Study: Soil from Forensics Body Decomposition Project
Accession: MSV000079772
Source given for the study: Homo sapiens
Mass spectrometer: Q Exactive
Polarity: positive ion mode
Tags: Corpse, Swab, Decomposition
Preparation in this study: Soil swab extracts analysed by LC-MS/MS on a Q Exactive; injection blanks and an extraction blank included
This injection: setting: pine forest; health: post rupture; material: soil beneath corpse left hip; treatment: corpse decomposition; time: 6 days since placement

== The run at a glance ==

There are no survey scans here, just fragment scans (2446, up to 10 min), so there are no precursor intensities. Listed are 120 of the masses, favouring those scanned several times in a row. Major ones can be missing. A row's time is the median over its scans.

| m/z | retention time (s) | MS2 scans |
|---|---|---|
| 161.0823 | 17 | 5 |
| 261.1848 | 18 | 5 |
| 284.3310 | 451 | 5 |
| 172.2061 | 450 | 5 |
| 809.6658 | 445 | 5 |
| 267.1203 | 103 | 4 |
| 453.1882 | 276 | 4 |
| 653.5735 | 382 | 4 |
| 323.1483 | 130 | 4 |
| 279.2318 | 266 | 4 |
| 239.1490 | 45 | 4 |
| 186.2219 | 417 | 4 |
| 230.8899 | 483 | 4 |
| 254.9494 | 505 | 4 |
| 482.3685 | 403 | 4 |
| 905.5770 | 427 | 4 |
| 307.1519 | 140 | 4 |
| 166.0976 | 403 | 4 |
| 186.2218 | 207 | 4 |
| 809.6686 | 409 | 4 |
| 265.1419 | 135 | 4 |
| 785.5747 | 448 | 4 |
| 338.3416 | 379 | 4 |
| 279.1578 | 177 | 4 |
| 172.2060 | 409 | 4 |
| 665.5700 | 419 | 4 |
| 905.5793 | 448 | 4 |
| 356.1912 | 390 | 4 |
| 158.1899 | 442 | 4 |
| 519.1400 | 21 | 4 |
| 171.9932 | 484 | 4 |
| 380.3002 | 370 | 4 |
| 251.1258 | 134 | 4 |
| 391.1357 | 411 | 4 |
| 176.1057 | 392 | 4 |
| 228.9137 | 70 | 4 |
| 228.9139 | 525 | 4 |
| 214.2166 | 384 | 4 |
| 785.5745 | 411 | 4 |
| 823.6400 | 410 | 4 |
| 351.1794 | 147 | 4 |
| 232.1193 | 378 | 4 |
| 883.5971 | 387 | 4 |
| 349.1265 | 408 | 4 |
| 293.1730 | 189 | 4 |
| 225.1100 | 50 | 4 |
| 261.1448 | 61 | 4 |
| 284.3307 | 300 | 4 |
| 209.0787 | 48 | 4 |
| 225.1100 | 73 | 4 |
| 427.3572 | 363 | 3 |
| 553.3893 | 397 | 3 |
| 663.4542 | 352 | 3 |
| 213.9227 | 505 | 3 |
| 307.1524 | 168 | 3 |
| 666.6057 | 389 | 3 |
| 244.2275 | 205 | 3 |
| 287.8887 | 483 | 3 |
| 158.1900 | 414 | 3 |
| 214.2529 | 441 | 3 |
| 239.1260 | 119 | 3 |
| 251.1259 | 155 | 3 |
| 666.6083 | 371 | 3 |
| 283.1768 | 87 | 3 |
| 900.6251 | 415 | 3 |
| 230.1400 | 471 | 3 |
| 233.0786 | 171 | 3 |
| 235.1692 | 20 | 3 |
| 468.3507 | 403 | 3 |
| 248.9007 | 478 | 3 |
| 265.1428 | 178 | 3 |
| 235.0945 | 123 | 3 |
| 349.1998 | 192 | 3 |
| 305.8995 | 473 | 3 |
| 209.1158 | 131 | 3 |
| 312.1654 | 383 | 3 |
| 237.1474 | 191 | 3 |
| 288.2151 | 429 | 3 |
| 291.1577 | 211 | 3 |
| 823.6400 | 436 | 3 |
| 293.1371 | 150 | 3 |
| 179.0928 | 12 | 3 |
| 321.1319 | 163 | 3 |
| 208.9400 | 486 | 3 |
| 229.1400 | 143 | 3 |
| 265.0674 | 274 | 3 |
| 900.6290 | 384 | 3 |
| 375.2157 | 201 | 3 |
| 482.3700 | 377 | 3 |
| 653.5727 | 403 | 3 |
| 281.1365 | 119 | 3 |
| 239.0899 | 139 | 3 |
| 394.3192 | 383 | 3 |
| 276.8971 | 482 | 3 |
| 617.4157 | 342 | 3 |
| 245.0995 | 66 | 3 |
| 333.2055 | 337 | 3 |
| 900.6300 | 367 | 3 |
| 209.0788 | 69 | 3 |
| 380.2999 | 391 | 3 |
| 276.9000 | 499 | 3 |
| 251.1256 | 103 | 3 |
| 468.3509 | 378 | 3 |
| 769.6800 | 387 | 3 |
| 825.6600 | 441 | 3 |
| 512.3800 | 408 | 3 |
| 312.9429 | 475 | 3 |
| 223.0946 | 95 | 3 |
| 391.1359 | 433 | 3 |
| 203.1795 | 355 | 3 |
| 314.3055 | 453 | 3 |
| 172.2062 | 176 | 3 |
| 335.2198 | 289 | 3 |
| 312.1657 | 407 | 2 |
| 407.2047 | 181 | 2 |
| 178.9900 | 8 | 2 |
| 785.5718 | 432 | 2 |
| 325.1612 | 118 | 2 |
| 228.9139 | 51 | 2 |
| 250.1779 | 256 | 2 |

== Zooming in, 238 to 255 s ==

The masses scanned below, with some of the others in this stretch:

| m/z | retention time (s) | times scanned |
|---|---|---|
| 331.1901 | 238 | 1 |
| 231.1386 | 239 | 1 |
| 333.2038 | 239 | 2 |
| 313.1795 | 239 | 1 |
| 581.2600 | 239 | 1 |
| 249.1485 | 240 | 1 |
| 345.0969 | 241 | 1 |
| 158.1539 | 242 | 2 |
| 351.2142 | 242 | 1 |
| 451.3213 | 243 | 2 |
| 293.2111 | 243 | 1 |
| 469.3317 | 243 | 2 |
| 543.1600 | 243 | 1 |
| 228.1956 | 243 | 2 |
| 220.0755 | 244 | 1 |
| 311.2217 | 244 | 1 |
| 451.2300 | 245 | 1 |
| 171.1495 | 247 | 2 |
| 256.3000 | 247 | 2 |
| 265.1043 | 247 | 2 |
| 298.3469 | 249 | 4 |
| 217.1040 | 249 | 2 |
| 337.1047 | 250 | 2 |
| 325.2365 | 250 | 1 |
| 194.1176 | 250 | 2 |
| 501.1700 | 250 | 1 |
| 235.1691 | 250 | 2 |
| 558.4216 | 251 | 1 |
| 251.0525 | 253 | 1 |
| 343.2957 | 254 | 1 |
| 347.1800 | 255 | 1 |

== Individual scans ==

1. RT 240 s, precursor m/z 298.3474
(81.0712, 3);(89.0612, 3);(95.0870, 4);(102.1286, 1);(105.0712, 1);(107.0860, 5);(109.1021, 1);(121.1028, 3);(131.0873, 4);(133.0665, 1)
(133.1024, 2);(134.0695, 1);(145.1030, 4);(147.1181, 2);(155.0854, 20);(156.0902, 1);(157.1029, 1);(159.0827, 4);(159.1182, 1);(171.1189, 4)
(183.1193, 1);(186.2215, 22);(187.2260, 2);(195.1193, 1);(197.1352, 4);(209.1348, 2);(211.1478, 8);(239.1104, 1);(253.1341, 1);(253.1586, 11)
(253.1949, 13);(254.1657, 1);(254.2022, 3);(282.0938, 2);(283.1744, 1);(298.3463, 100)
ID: Tentative composition C20H44N+. A better scan would help confirm this.

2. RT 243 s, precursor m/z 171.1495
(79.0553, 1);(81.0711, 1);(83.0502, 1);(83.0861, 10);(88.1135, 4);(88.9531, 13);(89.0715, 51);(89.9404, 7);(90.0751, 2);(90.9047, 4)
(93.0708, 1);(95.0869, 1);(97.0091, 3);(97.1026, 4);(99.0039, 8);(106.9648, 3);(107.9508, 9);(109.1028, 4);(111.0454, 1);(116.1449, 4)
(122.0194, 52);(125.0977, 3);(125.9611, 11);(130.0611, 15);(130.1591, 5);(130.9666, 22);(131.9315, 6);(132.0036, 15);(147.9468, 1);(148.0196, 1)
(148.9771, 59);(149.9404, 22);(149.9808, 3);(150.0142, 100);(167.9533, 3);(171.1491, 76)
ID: Tentative composition C9H19N2O+. This spectrum alone may not be enough to confirm it. Much of the strong signal is not assigned to this ion.

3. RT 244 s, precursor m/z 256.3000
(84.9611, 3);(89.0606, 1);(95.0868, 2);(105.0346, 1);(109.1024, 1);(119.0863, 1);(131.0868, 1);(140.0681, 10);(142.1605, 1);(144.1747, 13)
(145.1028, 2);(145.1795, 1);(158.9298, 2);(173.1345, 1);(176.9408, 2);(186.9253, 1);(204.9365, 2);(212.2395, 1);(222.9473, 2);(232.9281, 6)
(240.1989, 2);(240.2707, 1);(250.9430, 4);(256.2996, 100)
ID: The ion is C17H38N+. A better scan would help confirm this.

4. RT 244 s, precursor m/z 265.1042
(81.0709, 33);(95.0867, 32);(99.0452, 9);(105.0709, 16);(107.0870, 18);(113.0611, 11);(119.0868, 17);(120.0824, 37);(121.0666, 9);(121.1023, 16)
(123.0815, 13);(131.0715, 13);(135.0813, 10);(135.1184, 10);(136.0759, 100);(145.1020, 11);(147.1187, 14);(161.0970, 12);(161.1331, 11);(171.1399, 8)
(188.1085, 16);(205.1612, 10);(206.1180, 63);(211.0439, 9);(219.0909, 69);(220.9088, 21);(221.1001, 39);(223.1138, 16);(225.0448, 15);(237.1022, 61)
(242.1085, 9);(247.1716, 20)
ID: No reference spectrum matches. No confident formula. Fragments with one fitting formula: 135.0813 C9H11O+, 131.0715 C6H11O3+, 123.0815 C8H11O+, 121.1023 C9H13+, 119.0868 C9H11+, 105.0709 C8H9+, 99.0452 C5H7O2+, 95.0867 C7H11+, 81.0709 C6H9+.

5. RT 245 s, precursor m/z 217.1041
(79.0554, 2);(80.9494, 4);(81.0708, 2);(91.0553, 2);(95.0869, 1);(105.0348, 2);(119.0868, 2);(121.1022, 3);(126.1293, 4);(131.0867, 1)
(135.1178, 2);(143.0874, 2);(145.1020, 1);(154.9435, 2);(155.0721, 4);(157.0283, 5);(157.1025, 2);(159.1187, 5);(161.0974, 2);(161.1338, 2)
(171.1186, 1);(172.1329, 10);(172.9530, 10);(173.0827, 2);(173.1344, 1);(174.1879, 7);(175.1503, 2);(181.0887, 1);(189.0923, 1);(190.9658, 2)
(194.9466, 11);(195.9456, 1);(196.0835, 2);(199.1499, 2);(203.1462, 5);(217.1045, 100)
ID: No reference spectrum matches. No confident formula. Fragments with one fitting formula: 157.1025 C12H13+, 145.1020 C11H13+, 131.0867 C10H11+, 119.0868 C9H11+, 91.0553 C7H7+, 81.0708 C6H9+, 79.0554 C6H7+.

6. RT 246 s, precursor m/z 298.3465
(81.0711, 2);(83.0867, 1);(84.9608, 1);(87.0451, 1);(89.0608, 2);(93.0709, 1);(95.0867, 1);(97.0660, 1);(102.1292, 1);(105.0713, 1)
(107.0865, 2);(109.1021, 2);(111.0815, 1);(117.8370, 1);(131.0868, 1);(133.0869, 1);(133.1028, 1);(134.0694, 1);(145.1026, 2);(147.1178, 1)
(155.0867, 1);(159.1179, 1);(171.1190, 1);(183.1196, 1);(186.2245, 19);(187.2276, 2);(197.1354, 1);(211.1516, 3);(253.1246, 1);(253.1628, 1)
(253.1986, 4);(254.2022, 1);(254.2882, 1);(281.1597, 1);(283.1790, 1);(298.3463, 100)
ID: The ion is C20H44N+. A better scan would help confirm this.

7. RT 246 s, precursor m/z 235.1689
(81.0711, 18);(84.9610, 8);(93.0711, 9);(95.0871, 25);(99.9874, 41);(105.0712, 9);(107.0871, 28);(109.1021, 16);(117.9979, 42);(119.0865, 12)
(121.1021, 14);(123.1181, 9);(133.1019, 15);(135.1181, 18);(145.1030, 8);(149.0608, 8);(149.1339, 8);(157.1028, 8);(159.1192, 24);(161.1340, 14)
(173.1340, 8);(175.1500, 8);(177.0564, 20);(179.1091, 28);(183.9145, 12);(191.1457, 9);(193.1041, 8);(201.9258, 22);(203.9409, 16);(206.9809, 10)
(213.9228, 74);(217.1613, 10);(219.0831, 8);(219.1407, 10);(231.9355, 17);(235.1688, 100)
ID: The ion is C15H23O2+. A better scan would help confirm this. Much of the strong signal is not assigned to this ion.

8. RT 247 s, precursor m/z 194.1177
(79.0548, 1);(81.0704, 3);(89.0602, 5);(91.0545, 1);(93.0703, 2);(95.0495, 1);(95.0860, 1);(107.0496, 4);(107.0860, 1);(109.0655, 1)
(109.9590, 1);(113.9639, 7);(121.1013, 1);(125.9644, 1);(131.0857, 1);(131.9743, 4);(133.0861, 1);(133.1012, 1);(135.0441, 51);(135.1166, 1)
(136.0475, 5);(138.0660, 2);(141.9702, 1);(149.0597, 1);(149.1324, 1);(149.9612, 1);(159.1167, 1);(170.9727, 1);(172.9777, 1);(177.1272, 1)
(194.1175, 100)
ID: The ion is C11H16NO2+. Estimated probability 0.99.
Peaks: 194.1175 = precursor; 135.0441 = C8H7O2+; 107.0496 = C7H7O+; 93.0703 = C7H9+; 81.0704 = C6H9+

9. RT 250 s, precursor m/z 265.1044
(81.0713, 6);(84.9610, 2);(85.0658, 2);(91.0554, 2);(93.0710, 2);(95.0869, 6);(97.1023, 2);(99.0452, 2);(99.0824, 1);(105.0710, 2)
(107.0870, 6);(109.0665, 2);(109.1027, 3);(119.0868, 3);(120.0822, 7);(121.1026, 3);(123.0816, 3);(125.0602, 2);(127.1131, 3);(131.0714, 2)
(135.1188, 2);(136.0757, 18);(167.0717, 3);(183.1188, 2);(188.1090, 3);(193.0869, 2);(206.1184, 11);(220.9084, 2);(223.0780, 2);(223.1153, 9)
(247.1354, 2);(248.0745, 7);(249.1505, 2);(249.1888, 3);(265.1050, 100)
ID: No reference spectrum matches. No confident formula. Fragments with one fitting formula: 131.0714 C6H11O3+, 123.0816 C8H11O+, 119.0868 C9H11+, 105.0710 C8H9+, 99.0452 C5H7O2+, 97.1023 C7H13+, 93.0710 C7H9+, 91.0554 C7H7+, 85.0658 C5H9O+.

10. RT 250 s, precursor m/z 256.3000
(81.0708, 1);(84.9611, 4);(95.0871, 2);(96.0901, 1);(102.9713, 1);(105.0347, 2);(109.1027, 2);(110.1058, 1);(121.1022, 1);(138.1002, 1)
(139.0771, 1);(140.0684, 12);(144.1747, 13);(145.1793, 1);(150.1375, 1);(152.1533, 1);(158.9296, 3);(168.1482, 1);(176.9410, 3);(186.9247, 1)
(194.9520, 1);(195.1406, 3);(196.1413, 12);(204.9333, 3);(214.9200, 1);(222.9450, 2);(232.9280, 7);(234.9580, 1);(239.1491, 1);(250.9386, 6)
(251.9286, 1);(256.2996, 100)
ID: The ion is C17H38N+. A better scan would help confirm this.

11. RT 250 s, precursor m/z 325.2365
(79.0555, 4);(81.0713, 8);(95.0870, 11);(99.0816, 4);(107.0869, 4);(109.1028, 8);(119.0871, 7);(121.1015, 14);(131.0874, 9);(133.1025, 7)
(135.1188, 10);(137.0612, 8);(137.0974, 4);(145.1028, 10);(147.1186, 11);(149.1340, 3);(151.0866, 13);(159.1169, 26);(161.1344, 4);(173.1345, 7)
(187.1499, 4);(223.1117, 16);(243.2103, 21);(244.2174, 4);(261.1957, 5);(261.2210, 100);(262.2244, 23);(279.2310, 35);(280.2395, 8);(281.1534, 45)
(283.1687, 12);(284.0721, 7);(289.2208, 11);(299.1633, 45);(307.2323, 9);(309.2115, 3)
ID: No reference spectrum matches. No confident formula. Losses from the precursor: CH2O2 to 279.2310, CH2O2 + H2O to 261.2210. Fragments with one fitting formula: 133.1025 C10H13+, 121.1015 C9H13+.

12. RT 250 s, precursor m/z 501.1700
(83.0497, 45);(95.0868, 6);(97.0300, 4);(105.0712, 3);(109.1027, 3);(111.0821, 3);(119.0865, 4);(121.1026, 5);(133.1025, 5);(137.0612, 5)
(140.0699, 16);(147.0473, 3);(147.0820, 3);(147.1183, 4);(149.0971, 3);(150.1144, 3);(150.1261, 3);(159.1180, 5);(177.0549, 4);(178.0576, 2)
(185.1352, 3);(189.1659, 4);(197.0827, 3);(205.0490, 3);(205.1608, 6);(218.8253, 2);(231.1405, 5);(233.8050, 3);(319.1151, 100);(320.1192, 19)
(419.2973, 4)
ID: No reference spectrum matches. No confident formula. Fragments with one fitting formula: 159.1180 C12H15+, 95.0868 C7H11+, 83.0497 C5H7O+.

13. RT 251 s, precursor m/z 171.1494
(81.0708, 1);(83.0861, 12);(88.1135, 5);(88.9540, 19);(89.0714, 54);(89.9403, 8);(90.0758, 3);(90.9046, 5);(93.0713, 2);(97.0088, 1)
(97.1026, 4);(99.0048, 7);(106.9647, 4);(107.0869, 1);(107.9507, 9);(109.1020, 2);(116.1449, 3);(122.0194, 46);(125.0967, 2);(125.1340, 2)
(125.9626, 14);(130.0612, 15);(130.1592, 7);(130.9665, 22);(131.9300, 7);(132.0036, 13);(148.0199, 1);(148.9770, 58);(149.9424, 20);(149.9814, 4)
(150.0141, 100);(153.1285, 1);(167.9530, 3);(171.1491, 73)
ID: Tentative composition C9H19N2O+. This spectrum alone may not be enough to confirm it. Much of the strong signal is not assigned to this ion.

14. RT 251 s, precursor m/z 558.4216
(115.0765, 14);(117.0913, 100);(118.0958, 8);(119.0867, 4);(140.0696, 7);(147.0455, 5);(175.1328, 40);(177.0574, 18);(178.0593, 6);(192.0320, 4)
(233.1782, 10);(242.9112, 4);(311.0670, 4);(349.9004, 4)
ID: [M+NH4]+ of C27H56O10; best candidate, uncertain: PPG (9), CC(O)COC(C)COC(C)COC(C)COC(C)COC(C)COC(C)COC(C)COC(C)CO. Estimated probability 0.64.
Peaks: 233.1782 = C15H23NO+•; 175.1328 = C9H19O3+; 119.0867 = C9H11+; 117.0913 = C6H13O2+; 115.0765 = C6H11O2+
Candidates for C27H56O10 [M+NH4]+, with the chance of each: PPG (9), CC(O)COC(C)COC(C)COC(C)COC(C)COC(C)COC(C)COC(C)COC(C)CO, p=64%; not listed, p=36%

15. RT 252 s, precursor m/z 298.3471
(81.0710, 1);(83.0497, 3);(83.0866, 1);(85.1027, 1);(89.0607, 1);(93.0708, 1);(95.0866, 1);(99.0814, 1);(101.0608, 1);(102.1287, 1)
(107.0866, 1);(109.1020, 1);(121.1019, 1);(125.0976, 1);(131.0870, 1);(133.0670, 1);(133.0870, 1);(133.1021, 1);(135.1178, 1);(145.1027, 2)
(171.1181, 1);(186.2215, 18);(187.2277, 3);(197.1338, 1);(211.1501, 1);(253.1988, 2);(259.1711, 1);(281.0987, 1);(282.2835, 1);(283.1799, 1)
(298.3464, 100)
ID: The ion is C20H44N+. Estimated probability 0.92.
Peaks: 298.3464 = precursor; 186.2215 = C12H28N+; 102.1287 = C6H16N+

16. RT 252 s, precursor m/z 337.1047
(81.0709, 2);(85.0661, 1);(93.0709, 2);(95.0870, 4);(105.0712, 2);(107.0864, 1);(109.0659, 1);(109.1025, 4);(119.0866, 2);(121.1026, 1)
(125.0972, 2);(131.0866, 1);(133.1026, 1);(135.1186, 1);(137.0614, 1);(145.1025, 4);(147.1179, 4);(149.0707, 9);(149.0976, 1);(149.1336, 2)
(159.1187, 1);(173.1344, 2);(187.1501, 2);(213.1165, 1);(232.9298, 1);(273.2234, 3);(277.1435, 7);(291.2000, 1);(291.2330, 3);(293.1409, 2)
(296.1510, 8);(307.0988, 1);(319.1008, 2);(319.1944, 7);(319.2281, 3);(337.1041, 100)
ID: Tentative composition C18H18NaO5+.

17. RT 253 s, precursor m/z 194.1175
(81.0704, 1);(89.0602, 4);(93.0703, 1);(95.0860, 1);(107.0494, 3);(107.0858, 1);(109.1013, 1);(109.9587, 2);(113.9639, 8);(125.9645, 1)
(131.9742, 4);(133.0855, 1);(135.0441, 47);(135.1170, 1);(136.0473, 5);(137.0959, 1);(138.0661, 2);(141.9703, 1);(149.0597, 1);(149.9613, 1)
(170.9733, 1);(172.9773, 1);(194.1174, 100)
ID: The ion is C11H16NO2+. Estimated probability 0.99.
Peaks: 194.1174 = precursor; 135.0441 = C8H7O2+; 107.0494 = C7H7O+

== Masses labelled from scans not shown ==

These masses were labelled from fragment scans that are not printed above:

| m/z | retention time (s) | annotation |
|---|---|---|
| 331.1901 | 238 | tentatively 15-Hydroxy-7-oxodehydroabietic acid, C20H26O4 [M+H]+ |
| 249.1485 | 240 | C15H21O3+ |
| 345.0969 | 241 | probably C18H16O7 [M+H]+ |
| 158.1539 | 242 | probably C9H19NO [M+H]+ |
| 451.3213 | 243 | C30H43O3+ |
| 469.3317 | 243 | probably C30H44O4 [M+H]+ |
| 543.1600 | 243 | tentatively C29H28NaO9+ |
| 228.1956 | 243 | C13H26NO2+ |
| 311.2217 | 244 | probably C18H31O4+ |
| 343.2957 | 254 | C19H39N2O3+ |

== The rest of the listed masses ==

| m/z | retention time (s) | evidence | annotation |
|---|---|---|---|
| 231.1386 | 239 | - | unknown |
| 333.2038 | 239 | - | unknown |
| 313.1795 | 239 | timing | probably [M+H-H2O]+ of the molecule that gives 331.1901 (tentatively 15-Hydroxy-7-oxodehydroabietic acid) |
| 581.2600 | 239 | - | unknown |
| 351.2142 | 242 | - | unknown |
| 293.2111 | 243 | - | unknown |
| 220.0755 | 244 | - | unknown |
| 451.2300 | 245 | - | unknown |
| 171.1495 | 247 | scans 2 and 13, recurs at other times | tentatively C9H19N2O+ (the spectrum may be mixed) (perhaps background, or a peak's tail) |
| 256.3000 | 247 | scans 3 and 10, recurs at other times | probably C17H38N+ (perhaps background, or a peak's tail) |
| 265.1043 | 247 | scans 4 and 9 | unknown |
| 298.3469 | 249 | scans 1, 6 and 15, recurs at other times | tentatively C20H44N+ (perhaps background, or a peak's tail) |
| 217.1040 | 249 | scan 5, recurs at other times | unknown (perhaps background, or a peak's tail) |
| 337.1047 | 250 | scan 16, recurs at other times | tentatively C18H18NaO5+ (perhaps background, or a peak's tail) |
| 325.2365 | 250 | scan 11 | unknown |
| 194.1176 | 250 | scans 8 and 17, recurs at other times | C11H16NO2+ (perhaps background, or a peak's tail) |
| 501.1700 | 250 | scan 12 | unknown |
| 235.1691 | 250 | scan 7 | probably C15H23O2+ (the spectrum may be mixed) |
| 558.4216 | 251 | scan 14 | tentatively PPG (9), C27H56O10 [M+NH4]+, usually a lab contaminant |
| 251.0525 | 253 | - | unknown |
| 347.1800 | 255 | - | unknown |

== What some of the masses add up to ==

- At 238 s, 2 masses probably come from one molecule, tentatively 15-Hydroxy-7-oxodehydroabietic acid (C20H26O4): 331.1901 [M+H]+ and 313.1795 [M+H-H2O]+.